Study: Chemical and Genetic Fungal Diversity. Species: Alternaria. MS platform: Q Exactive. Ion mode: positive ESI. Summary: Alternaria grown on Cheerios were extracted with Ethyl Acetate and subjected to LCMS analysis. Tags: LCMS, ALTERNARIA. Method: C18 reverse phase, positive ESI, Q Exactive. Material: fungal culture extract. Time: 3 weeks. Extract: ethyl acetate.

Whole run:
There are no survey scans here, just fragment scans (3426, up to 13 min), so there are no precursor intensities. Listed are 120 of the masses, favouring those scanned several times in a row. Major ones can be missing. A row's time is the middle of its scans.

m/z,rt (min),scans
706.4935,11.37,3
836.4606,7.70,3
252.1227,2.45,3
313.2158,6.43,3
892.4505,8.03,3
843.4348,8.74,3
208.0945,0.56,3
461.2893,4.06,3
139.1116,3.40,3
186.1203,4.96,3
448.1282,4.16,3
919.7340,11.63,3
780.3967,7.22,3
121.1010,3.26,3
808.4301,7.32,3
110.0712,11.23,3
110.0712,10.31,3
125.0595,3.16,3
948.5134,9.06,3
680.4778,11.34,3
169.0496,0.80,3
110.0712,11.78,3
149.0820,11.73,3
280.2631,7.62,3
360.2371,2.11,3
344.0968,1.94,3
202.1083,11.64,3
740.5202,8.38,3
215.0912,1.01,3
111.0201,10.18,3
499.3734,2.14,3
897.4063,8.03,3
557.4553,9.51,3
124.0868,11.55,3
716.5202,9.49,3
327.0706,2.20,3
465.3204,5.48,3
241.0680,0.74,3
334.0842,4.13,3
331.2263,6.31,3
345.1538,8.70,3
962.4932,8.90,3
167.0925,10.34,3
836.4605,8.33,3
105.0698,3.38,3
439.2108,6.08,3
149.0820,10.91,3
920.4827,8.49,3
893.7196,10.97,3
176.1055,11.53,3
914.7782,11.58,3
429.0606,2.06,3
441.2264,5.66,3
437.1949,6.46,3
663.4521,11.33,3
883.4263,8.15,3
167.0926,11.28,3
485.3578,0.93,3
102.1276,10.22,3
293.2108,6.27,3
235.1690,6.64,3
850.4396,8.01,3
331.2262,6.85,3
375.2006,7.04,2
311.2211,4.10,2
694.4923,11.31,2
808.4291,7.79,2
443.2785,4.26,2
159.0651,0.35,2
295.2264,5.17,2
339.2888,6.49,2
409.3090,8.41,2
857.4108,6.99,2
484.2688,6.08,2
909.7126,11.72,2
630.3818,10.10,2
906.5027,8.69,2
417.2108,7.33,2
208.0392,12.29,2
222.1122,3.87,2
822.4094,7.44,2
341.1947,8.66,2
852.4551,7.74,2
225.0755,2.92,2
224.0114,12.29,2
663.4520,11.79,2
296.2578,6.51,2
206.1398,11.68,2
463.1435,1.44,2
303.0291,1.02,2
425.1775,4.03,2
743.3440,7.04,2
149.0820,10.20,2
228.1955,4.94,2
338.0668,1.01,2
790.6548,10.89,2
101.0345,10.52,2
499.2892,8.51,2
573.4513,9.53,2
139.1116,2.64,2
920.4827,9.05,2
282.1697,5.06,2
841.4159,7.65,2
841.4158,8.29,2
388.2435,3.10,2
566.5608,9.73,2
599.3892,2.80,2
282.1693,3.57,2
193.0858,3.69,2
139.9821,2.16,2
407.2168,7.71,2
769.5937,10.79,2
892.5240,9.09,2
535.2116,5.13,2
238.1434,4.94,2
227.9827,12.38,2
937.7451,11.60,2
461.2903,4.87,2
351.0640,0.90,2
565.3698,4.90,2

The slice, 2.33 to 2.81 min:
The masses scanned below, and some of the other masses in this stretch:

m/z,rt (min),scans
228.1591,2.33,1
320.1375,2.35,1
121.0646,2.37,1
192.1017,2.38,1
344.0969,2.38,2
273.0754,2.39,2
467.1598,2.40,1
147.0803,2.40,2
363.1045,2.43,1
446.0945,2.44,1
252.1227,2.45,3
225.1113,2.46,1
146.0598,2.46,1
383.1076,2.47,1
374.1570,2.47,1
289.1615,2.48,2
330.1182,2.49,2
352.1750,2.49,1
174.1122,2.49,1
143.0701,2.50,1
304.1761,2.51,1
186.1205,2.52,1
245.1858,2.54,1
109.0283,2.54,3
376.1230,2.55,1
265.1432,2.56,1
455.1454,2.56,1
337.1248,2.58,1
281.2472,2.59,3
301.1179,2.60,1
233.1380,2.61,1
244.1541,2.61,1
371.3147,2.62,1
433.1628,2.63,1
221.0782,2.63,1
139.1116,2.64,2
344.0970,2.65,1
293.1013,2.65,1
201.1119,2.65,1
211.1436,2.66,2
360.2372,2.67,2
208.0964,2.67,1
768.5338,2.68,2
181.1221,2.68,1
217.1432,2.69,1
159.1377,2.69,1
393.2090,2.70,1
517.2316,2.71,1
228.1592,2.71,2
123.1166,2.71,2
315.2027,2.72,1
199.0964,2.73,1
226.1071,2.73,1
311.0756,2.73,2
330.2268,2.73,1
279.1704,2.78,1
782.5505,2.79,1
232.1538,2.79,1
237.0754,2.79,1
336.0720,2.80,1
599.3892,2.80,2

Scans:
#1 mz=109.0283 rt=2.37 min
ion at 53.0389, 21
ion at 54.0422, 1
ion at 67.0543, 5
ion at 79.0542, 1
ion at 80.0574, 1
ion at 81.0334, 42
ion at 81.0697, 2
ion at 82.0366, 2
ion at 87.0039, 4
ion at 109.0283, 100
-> Composition C6H5O2+; not identified further. (p = 1.00).
Candidates, with the chance of each: 1,4-benzoquinone, O=C1C=CC(=O)C=C1 as [M+H]+: 0.27 | 5-Hydroxymethyl-2-furancarboxaldehyde, O=Cc1ccc(CO)o1 as [M+H-H2O]+: 0.10 | 1,2-Benzoquinone, O=C1C=CC=CC1=O as [M+H]+: 0.06 | something else: 0.57
Assigned peaks: 109.0283: precursor | 81.0334: C5H5O+ loss of CO | 53.0389: C4H5+ loss of C2O2

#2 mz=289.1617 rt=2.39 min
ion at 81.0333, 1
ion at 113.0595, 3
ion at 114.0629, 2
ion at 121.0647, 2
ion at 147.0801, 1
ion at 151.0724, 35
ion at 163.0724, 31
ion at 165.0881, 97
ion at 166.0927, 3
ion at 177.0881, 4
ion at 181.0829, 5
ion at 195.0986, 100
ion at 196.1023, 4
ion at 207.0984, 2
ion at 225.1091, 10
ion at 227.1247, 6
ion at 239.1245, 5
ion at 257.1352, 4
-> C10H21N6O4+; most likely C10H20N6O4 as [M+H]+. No structure assigned. (p = 0.93). Class: Organooxygen compounds.
Candidates for C10H20N6O4 [M+H]+, with the chance of each: COCN(CO)c1nc(N)nc(N(COC)COC)n1: 0.50 | COCNc1nc(NCOC)nc(N(CO)COC)n1: 0.13 | something else: 0.37
Assigned peaks: 239.1245: C9H15N6O2+ | 227.1247: C8H15N6O2+ loss of C2H6O2 | 225.1091: C8H13N6O2+ | 195.0986: C7H11N6O+

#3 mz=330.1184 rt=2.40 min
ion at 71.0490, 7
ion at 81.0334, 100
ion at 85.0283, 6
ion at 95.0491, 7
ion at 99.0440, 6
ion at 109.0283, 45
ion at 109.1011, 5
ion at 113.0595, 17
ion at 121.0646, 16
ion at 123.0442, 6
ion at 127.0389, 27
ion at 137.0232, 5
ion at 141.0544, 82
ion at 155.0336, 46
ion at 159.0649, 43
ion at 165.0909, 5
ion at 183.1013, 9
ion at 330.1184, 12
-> C14H20NO8+; most likely C14H16O8 as [M+NH4]+. No structure assigned. (p = 0.96).
Assigned peaks: 330.1184: precursor | 183.1013: C10H15O3+ | 165.0909: C10H13O2+ | 159.0649: C7H11O4+ | 155.0336: C7H7O4+ | 141.0544: C7H9O3+ | 137.0232: C7H5O3+ | 127.0389: C6H7O3+ | 123.0442: C7H7O2+ | 121.0646: C8H9O+ | 113.0595: C6H9O2+ | 109.1011: C8H13+ | 109.0283: C6H5O2+ | 99.0440: C5H7O2+ | 95.0491: C6H7O+ | 85.0283: C4H5O2+ | 81.0334: C5H5O+ | 71.0490: C4H7O+

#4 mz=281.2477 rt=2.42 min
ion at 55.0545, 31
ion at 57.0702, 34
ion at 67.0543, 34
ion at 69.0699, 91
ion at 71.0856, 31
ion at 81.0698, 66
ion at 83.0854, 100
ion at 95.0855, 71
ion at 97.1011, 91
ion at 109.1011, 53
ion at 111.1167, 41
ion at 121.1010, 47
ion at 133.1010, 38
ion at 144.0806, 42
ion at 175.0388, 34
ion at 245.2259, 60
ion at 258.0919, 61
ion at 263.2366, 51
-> Composition C18H33O2+; not identified further. (p = 1.00). Class: Fatty Acyls.
Assigned peaks: 263.2366: C18H31O+ loss of H2O | 245.2259: C18H29+ loss of 2 H2O | 133.1010: C10H13+ | 121.1010: C9H13+ | 111.1167: C8H15+ | 109.1011: C8H13+ | 97.1011: C7H13+ | 95.0855: C7H11+ | 83.0854: C6H11+ | 81.0698: C6H9+ | 71.0856: C5H11+ | 69.0699: C5H9+ | 67.0543: C5H7+ | 57.0702: C4H9+ | 55.0545: C4H7+

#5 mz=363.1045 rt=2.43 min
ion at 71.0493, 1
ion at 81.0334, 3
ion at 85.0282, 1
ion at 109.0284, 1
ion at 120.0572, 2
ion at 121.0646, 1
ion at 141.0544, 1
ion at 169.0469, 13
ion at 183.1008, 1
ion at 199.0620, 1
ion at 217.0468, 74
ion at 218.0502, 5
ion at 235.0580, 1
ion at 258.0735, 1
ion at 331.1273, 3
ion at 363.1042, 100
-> C16H20NaO8+; most likely C16H20O8 as [M+Na]+. No structure assigned. (p = 0.99).
Assigned peaks: 363.1042: precursor | 217.0468: C10H10NaO4+ | 169.0469: C6H10NaO4+

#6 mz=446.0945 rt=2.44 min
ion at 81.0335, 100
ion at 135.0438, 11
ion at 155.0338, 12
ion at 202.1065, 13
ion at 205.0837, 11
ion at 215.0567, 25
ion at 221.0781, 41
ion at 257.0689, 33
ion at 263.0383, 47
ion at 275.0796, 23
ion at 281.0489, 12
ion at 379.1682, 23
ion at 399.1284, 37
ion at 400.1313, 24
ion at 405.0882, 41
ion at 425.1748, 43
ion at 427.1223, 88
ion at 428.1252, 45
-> Fragments with one fitting formula: 155.0338 C7H7O4+, 81.0335 C5H5O+.

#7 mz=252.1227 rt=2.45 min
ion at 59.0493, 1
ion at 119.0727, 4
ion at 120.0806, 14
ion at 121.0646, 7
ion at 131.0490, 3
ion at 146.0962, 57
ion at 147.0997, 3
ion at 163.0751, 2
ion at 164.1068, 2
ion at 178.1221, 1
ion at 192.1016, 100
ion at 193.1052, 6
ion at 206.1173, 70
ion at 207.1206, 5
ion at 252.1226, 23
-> C13H18NO4+; most likely C13H17NO4 as [M+H]+. No structure assigned. (p = 0.98). Class: Carboxylic acids and derivatives.
Candidates for C13H17NO4 [M+H]+, with the chance of each: COC(=O)C(C)NC(Cc1ccccc1)C(=O)O (in silico): 0.10 | 1-methyl hydrogen 3-phenyl-2(s),2'(s)-iminodipropionate, COC(=O)C(Cc1ccccc1)NC(C)C(=O)O: 0.08 | CC(CC(=O)O)NC(Cc1ccccc1)C(=O)O (in silico): 0.04 | something else: 0.78
Assigned peaks: 252.1226: precursor | 206.1173: C12H16NO2+ loss of CH2O2 | 192.1016: C11H14NO2+ loss of C2H4O2 | 146.0962: C10H12N+ | 121.0646: C8H9O+ | 120.0806: C8H10N+

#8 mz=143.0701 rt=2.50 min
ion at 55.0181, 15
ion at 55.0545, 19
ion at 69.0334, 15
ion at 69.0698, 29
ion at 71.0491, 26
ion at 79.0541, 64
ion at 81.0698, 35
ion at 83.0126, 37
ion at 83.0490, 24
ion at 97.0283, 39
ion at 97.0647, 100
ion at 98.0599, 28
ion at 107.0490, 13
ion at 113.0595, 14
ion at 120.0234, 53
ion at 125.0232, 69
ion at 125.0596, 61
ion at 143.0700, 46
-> C7H11O3+; most likely C7H10O3 as [M+H]+. No structure assigned. (p = 0.83).
Assigned peaks: 143.0700: precursor | 125.0596: C7H9O2+ loss of H2O | 113.0595: C6H9O2+ loss of CH2O | 107.0490: C7H7O+ loss of 2 H2O | 97.0647: C6H9O+ loss of CH2O2 | 97.0283: C5H5O2+ loss of C2H6O | 83.0490: C5H7O+ loss of C2H4O2 | 83.0126: C4H3O2+ loss of C3H8O | 81.0698: C6H9+ loss of CH2O3 | 79.0541: C6H7+ loss of CH2O2 + H2O | 71.0491: C4H7O+ loss of C3H4O2 | 69.0698: C5H9+ loss of C2H2O3 | 69.0334: C4H5O+ loss of C3H6O2 | 55.0545: C4H7+ loss of C3H4O3 | 55.0181: C3H3O+ loss of C4H8O2

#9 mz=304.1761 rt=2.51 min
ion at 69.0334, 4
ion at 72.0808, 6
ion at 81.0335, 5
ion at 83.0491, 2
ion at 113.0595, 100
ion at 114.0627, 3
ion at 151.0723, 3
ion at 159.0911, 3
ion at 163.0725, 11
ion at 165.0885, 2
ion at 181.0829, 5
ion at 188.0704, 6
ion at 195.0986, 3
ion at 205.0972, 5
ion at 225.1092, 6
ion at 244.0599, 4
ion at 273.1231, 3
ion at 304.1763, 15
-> C14H26NO6+; most likely C14H22O6 as [M+NH4]+. No structure assigned. This scan alone may not settle the call. (p = 0.92).
Assigned peaks: 304.1763: precursor | 188.0704: C11H10NO2+ | 113.0595: C6H9O2+ | 81.0335: C5H5O+

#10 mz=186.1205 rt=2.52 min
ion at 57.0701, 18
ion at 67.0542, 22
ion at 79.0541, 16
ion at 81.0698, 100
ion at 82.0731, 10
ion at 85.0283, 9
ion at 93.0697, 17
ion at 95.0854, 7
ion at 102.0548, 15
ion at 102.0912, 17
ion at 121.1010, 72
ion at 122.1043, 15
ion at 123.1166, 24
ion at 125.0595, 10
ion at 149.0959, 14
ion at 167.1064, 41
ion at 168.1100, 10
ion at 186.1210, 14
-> C10H17O3+; most likely C10H16O3 as [M+H]+. No structure assigned. What was isolated is the M+1 isotope of that ion. (p = 0.88)

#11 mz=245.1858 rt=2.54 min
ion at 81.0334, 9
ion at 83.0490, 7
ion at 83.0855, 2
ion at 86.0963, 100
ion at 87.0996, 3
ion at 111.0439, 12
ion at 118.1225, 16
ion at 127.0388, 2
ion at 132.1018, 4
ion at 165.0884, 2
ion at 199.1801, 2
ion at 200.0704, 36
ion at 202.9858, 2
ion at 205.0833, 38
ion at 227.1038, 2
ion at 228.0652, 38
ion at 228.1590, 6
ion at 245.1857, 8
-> Likely Leucylleucine, CC(C)CC(N)C(=O)NC(CC(C)C)C(=O)O or a close isomer (C12H24N2O3, [M+H]+). (p = 0.73). Class: Carboxylic acids and derivatives.
Candidates for C12H24N2O3 [M+H]+, with the chance of each: Leucylleucine, CC(C)CC(N)C(=O)NC(CC(C)C)C(=O)O: 0.06 | Isoleucylisoleucine, CCC(C)C(N)C(=O)NC(C(=O)O)C(C)CC: 0.04 | H-Leu-Ile-OH, CCC(C)C(NC(=O)C(N)CC(C)C)C(=O)O: 0.03 | something else: 0.87
Assigned peaks: 245.1857: precursor | 228.1590: C12H22NO3+ loss of NH3 | 132.1018: C6H14NO2+ | 118.1225: C6H16NO+ | 111.0439: C6H7O2+ | 86.0963: C5H12N+ | 83.0490: C5H7O+ | 81.0334: C5H5O+

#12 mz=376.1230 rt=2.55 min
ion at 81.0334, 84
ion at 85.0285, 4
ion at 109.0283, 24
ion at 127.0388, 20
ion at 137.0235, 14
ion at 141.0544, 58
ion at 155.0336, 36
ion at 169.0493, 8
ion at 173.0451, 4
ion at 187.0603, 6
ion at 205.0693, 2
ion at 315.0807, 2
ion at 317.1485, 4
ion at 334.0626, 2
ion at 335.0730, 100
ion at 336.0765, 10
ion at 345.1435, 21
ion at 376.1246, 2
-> C15H22NO10+; most likely C15H18O10 as [M+NH4]+. No structure assigned. (p = 0.74).
Assigned peaks: 376.1246: precursor | 187.0603: C8H11O5+ | 173.0451: C7H9O5+ | 169.0493: C8H9O4+ | 155.0336: C7H7O4+ | 141.0544: C7H9O3+ | 137.0235: C7H5O3+ | 127.0388: C6H7O3+ | 109.0283: C6H5O2+ | 85.0285: C4H5O2+ | 81.0334: C5H5O+

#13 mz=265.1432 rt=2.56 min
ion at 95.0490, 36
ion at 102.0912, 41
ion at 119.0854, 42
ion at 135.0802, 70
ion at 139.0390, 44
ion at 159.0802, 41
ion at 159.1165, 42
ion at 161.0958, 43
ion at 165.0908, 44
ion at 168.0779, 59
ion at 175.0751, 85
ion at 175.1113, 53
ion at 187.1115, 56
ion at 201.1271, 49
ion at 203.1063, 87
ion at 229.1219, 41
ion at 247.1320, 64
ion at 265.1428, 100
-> C15H21O4+; most likely C15H20O4 as [M+H]+. No structure assigned. (p = 0.82).
Assigned peaks: 265.1428: precursor | 247.1320: C15H19O3+ loss of H2O | 229.1219: C15H17O2+ loss of 2 H2O | 203.1063: C13H15O2+ loss of C2H6O2 | 201.1271: C14H17O+ loss of CH2O2 + H2O | 187.1115: C13H15O+ loss of C2H6O3 | 175.1113: C12H15O+ loss of C3H6O3 | 175.0751: C11H11O2+ loss of C4H10O2 | 168.0779: C9H12O3+• | 165.0908: C10H13O2+ | 161.0958: C11H13O+ | 159.1165: C12H15+ | 159.0802: C11H11O+ | 139.0390: C7H7O3+ | 135.0802: C9H11O+ | 119.0854: C9H11+ | 95.0490: C6H7O+

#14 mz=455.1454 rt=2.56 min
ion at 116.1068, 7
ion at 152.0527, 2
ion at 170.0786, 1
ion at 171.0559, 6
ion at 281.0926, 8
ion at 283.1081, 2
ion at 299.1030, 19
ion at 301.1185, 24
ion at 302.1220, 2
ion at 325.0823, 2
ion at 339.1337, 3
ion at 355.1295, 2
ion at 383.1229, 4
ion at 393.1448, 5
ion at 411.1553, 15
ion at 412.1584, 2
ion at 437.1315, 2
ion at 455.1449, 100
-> C18H28N2NaO8S+; most likely C18H28N2O8S as [M+Na]+. No structure assigned. (p = 0.81).
Assigned peaks: 455.1449: precursor | 411.1553: C17H28N2NaO6S+ loss of CO2 | 393.1448: C17H26N2NaO5S+ loss of CH2O3 | 355.1295: C14H24N2NaO5S+ | 339.1337: C14H24N2NaO4S+ | 325.0823: C12H18N2NaO5S+ | 170.0786: C6H13NNaO3+ | 152.0527: C8H10NS+ | 116.1068: C6H14NO+

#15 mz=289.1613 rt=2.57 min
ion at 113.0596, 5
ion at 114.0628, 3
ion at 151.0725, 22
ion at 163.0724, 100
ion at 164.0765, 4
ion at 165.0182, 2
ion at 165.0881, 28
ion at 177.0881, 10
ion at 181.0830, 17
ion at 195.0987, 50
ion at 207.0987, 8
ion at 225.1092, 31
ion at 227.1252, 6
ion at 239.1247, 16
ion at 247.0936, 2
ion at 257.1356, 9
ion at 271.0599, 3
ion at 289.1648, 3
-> Ion formula probably C10H21N6O4+.

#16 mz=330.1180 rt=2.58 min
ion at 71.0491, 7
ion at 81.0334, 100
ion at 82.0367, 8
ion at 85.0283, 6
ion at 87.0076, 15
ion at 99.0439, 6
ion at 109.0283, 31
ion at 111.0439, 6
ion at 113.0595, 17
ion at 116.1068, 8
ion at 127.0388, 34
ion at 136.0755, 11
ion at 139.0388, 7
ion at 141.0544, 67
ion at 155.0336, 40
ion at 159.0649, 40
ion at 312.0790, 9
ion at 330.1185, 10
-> Composition C14H20NO8+; not identified further. (p = 1.00).
Assigned peaks: 330.1185: precursor | 159.0649: C7H11O4+ | 155.0336: C7H7O4+ | 141.0544: C7H9O3+ | 139.0388: C7H7O3+ | 127.0388: C6H7O3+ | 113.0595: C6H9O2+ | 111.0439: C6H7O2+ | 109.0283: C6H5O2+ | 99.0439: C5H7O2+ | 87.0076: C3H3O3+ | 85.0283: C4H5O2+ | 81.0334: C5H5O+ | 71.0491: C4H7O+

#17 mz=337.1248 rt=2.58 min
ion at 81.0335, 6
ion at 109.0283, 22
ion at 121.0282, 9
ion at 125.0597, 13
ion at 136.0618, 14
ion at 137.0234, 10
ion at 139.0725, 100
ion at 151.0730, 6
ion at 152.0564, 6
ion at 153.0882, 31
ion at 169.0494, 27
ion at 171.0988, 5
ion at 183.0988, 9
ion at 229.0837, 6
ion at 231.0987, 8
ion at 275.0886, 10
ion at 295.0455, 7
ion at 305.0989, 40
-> Mass differences fit CH4O to 305.0989. Candidate ion formulas, none certain: C13H17N6O5+ 0.71; C15H22NaO7+ 0.29. The first would be C13H16N6O5 as [M+H]+. If C13H17N6O5+: fragment formulas: 305.0989 C12H13N6O4+, 275.0886 C11H11N6O3+, 231.0987 C10H11N6O+, 229.0837 C10H9N6O+, 183.0988 C6H11N6O+, 169.0494 C8H9O4+, 152.0564 C5H6N5O+, 137.0234 C7H5O3+, 136.0618 C5H6N5+, 125.0597 C7H9O2+, 121.0282 C7H5O2+, 109.0283 C6H5O2+, 81.0335 C5H5O+.

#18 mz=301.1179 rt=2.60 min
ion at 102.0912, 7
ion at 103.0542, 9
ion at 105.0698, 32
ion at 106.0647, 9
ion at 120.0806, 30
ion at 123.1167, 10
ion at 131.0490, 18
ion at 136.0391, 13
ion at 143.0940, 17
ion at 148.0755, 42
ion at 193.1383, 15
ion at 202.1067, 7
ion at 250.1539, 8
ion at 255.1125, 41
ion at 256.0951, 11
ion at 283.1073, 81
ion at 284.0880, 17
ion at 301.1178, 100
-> Composition C16H17N2O4+; not identified further. (p = 1.00).
Assigned peaks: 301.1178: precursor | 283.1073: C16H15N2O3+ loss of H2O | 255.1125: C15H15N2O2+ loss of CH2O2 | 148.0755: C9H10NO+ | 136.0391: C7H6NO2+ | 131.0490: C9H7O+ | 120.0806: C8H10N+ | 106.0647: C7H8N+ | 105.0698: C8H9+ | 103.0542: C8H7+

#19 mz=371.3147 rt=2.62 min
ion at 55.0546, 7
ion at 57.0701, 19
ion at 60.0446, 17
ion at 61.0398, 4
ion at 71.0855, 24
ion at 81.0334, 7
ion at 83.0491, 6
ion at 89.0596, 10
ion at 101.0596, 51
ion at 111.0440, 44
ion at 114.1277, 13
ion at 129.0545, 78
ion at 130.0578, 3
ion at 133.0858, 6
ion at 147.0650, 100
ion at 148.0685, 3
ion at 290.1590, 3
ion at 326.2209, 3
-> [M+H]+ of C22H42O4, probably Di(2-ethylhexyl) adipate, CCCCC(CC)COC(=O)CCCCC(=O)OCC(CC)CCCC. (p = 0.87). Class: Fatty Acyls.
Candidates for C22H42O4 [M+H]+, with the chance of each: Di(2-ethylhexyl) adipate, CCCCC(CC)COC(=O)CCCCC(=O)OCC(CC)CCCC: 0.87 | something else: 0.13
Assigned peaks: 147.0650: C6H11O4+ | 129.0545: C6H9O3+ | 111.0440: C6H7O2+ | 101.0596: C5H9O2+ | 83.0491: C5H7O+ | 81.0334: C5H5O+ | 71.0855: C5H11+ | 57.0701: C4H9+ from *CCCC | 55.0546: C4H7+

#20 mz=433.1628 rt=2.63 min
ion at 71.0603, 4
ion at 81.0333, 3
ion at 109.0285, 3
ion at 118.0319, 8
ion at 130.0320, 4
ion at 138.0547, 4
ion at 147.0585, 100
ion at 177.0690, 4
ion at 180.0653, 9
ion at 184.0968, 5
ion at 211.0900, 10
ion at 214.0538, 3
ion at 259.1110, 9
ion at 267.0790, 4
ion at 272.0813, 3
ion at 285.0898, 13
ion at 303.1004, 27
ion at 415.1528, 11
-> Elutes with scan 14, and the two masses fit one molecule, C18H28N2O8S, as [M+Na]+ there and [M+H]+ here. The ion is then C18H29N2O8S+.
Assigned peaks: 415.1528: C18H27N2O7S+ loss of H2O | 303.1004: C12H19N2O5S+ | 285.0898: C12H17N2O4S+ | 267.0790: C12H15N2O3S+ | 259.1110: C11H19N2O3S+ | 211.0900: C10H15N2OS+ | 184.0968: C9H14NO3+ | 180.0653: C9H10NO3+ | 147.0585: C5H11N2OS+ | 130.0320: C5H8NOS+ | 118.0319: C4H8NOS+ | 71.0603: C3H7N2+

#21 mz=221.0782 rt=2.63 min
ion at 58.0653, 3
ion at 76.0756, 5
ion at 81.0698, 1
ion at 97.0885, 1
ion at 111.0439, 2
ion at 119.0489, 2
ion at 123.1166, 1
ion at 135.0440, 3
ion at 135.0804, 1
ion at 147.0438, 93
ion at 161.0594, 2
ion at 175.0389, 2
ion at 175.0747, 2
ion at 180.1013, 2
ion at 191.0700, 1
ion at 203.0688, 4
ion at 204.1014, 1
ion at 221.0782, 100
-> C10H14NaO4+; most likely C10H14O4 as [M+Na]+. No structure assigned. (p = 0.87).
Assigned peaks: 221.0782: precursor | 147.0438: C9H7O2+

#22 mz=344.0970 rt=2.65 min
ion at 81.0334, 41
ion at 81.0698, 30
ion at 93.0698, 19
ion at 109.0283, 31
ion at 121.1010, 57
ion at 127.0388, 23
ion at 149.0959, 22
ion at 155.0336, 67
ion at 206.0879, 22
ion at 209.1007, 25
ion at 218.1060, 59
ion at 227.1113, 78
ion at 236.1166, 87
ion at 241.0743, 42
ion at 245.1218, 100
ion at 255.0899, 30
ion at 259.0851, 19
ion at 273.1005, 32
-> Composition C14H18NO9+; not identified further. This scan alone may not settle the call.

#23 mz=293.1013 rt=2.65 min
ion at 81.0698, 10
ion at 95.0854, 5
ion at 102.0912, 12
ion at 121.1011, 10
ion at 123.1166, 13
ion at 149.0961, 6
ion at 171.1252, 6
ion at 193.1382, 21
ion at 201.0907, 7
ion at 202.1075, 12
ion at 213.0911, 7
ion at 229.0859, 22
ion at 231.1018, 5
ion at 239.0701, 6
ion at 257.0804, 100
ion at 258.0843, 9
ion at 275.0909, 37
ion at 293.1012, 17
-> [M+H]+ of C15H16O6, probably Altenuene, COc1cc(O)c2c(c1)C1=CC(O)C(O)CC1(C)OC2=O. (p = 0.75).
Candidates for C15H16O6 [M+H]+, with the chance of each: Altenuene, COc1cc(O)c2c(c1)C1=CC(O)C(O)CC1(C)OC2=O: 0.75 | something else: 0.25
Assigned peaks: 293.1012: precursor | 275.0909: C15H15O5+ loss of H2O | 257.0804: C15H13O4+ loss of 2 H2O | 239.0701: C15H11O3+ loss of 3 H2O | 231.1018: C14H15O3+ loss of CH2O3 | 229.0859: C14H13O3+ loss of CH2O2 + H2O | 213.0911: C14H13O2+ loss of CH4O4 | 201.0907: C13H13O2+ loss of C2H4O4 | 149.0961: C10H13O+ | 121.1011: C9H13+ | 95.0854: C7H11+ | 81.0698: C6H9+

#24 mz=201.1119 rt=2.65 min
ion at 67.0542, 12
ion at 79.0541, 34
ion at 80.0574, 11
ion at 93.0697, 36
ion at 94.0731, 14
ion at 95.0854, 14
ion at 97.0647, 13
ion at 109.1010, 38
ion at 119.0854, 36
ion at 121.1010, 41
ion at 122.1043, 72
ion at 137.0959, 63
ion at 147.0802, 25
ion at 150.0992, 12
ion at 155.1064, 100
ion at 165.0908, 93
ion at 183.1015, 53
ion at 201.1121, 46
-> C10H17O4+; most likely C10H16O4 as [M+H]+. No structure assigned. (p = 0.86).
Assigned peaks: 201.1121: precursor | 183.1015: C10H15O3+ loss of H2O | 165.0908: C10H13O2+ loss of 2 H2O | 155.1064: C9H15O2+ loss of CH2O2 | 147.0802: C10H11O+ loss of 3 H2O | 137.0959: C9H13O+ loss of CH2O2 + H2O | 121.1010: C9H13+ loss of CH4O4 | 119.0854: C9H11+ | 109.1010: C8H13+ loss of C2H4O4 | 97.0647: C6H9O+ | 95.0854: C7H11+ | 93.0697: C7H9+ | 79.0541: C6H7+ | 67.0542: C5H7+

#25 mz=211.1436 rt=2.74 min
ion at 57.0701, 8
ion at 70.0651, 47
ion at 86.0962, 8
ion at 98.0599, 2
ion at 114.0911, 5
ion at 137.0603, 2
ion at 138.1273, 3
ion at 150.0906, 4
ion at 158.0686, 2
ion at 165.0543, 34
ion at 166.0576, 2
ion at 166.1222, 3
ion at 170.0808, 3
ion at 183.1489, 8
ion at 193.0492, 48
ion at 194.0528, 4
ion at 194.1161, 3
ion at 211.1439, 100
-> Composition C11H19N2O2+; not identified further.

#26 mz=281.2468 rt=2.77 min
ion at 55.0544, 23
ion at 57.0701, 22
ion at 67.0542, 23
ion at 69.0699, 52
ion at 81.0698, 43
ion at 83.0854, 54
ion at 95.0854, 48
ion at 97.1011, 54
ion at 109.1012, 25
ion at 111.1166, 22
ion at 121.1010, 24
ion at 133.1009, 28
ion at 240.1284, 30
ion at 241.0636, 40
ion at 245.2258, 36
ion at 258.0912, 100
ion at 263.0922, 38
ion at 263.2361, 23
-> Mass differences fit H2O to 263.2361, 2 H2O to 245.2258. Fragments with one fitting formula: 121.1010 C9H13+, 111.1166 C8H15+, 109.1012 C8H13+, 97.1011 C7H13+, 95.0854 C7H11+, 83.0854 C6H11+, 81.0698 C6H9+, 69.0699 C5H9+, 67.0542 C5H7+, 57.0701 C4H9+, 55.0544 C4H7+.

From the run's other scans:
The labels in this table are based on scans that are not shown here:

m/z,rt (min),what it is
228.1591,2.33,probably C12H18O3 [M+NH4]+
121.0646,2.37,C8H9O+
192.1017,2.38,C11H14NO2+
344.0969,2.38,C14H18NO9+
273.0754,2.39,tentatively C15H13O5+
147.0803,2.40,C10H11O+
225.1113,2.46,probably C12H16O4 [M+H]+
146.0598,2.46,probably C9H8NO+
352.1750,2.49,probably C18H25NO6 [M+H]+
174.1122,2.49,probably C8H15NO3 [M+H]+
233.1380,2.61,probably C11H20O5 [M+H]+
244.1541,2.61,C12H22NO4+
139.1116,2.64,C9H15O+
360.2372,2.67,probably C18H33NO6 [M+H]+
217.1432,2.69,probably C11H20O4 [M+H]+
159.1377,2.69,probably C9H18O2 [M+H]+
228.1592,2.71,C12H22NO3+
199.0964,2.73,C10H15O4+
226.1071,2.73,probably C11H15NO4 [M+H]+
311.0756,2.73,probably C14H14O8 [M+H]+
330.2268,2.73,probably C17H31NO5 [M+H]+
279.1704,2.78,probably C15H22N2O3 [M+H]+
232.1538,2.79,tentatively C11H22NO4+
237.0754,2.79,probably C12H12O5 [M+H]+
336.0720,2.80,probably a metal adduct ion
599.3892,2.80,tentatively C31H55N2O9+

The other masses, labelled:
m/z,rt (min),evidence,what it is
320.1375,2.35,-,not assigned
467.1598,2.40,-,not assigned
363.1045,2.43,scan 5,probably C16H20O8 [M+Na]+
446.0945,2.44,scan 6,not assigned
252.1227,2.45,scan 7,probably C13H17NO4 [M+H]+
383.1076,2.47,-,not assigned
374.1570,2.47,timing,probably [M+Na]+ of the molecule that gives 352.1750 (C18H25NO6)
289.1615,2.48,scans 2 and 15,probably C10H20N6O4 [M+H]+
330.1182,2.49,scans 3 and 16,probably C14H16O8 [M+NH4]+
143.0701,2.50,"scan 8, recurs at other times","probably C7H10O3 [M+H]+ (perhaps background, or a peak's tail)"
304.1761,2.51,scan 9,probably C14H22O6 [M+NH4]+
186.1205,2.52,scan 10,perhaps an isotope peak of C10H17O3+
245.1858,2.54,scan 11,"likely Leucylleucine or an isomer, C12H24N2O3 [M+H]+"
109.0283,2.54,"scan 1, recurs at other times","C6H5O2+ (perhaps background, or a peak's tail)"
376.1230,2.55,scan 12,probably C15H18O10 [M+NH4]+
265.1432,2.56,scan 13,probably C15H20O4 [M+H]+
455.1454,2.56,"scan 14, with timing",probably [M+Na]+ of the molecule that gives 433.1628 (C18H28N2O8S)
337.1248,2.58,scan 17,not assigned
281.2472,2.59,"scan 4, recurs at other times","C18H33O2+ (perhaps background, or a peak's tail)"
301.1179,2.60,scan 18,C16H17N2O4+
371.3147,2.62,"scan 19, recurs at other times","likely Di(2-ethylhexyl) adipate, C22H42O4 [M+H]+, usually a lab contaminant (perhaps background, or a peak's tail)"
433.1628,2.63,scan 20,probably C18H28N2O8S [M+H]+
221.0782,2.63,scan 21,probably C10H14O4 [M+Na]+
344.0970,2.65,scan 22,probably C14H18NO9+
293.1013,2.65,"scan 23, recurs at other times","likely Altenuene, C15H16O6 [M+H]+ (perhaps background, or a peak's tail)"
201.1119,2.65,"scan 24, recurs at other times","probably C10H16O4 [M+H]+ (perhaps background, or a peak's tail)"
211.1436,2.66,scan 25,probably C11H19N2O2+
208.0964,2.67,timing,probably [M+H-H2O]+ of the molecule that gives 226.1071 (C11H15NO4)
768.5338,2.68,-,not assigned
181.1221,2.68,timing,probably [M+H-2H2O]+ of the molecule that gives 217.1432 (C11H20O4)
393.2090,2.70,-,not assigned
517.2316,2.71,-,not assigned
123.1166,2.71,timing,probably [M+H-2H2O]+ of the molecule that gives 159.1377 (C9H18O2)
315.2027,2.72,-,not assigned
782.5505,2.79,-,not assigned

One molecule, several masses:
- At 2.49 min, 2 masses probably come from one molecule, C18H25NO6: 352.1750 [M+H]+ and 374.1570 [M+Na]+.
- At 2.63 min, 2 masses probably come from one molecule, C18H28N2O8S: 433.1628 [M+H]+ and 455.1454 [M+Na]+.
- At 2.69 min, 2 masses probably come from one molecule, C11H20O4: 217.1432 [M+H]+ and 181.1221 [M+H-2H2O]+.
- At 2.69 min, 2 masses probably come from one molecule, C9H18O2: 159.1377 [M+H]+ and 123.1166 [M+H-2H2O]+.
- At 2.73 min, 2 masses probably come from one molecule, C11H15NO4: 226.1071 [M+H]+ and 208.0964 [M+H-H2O]+.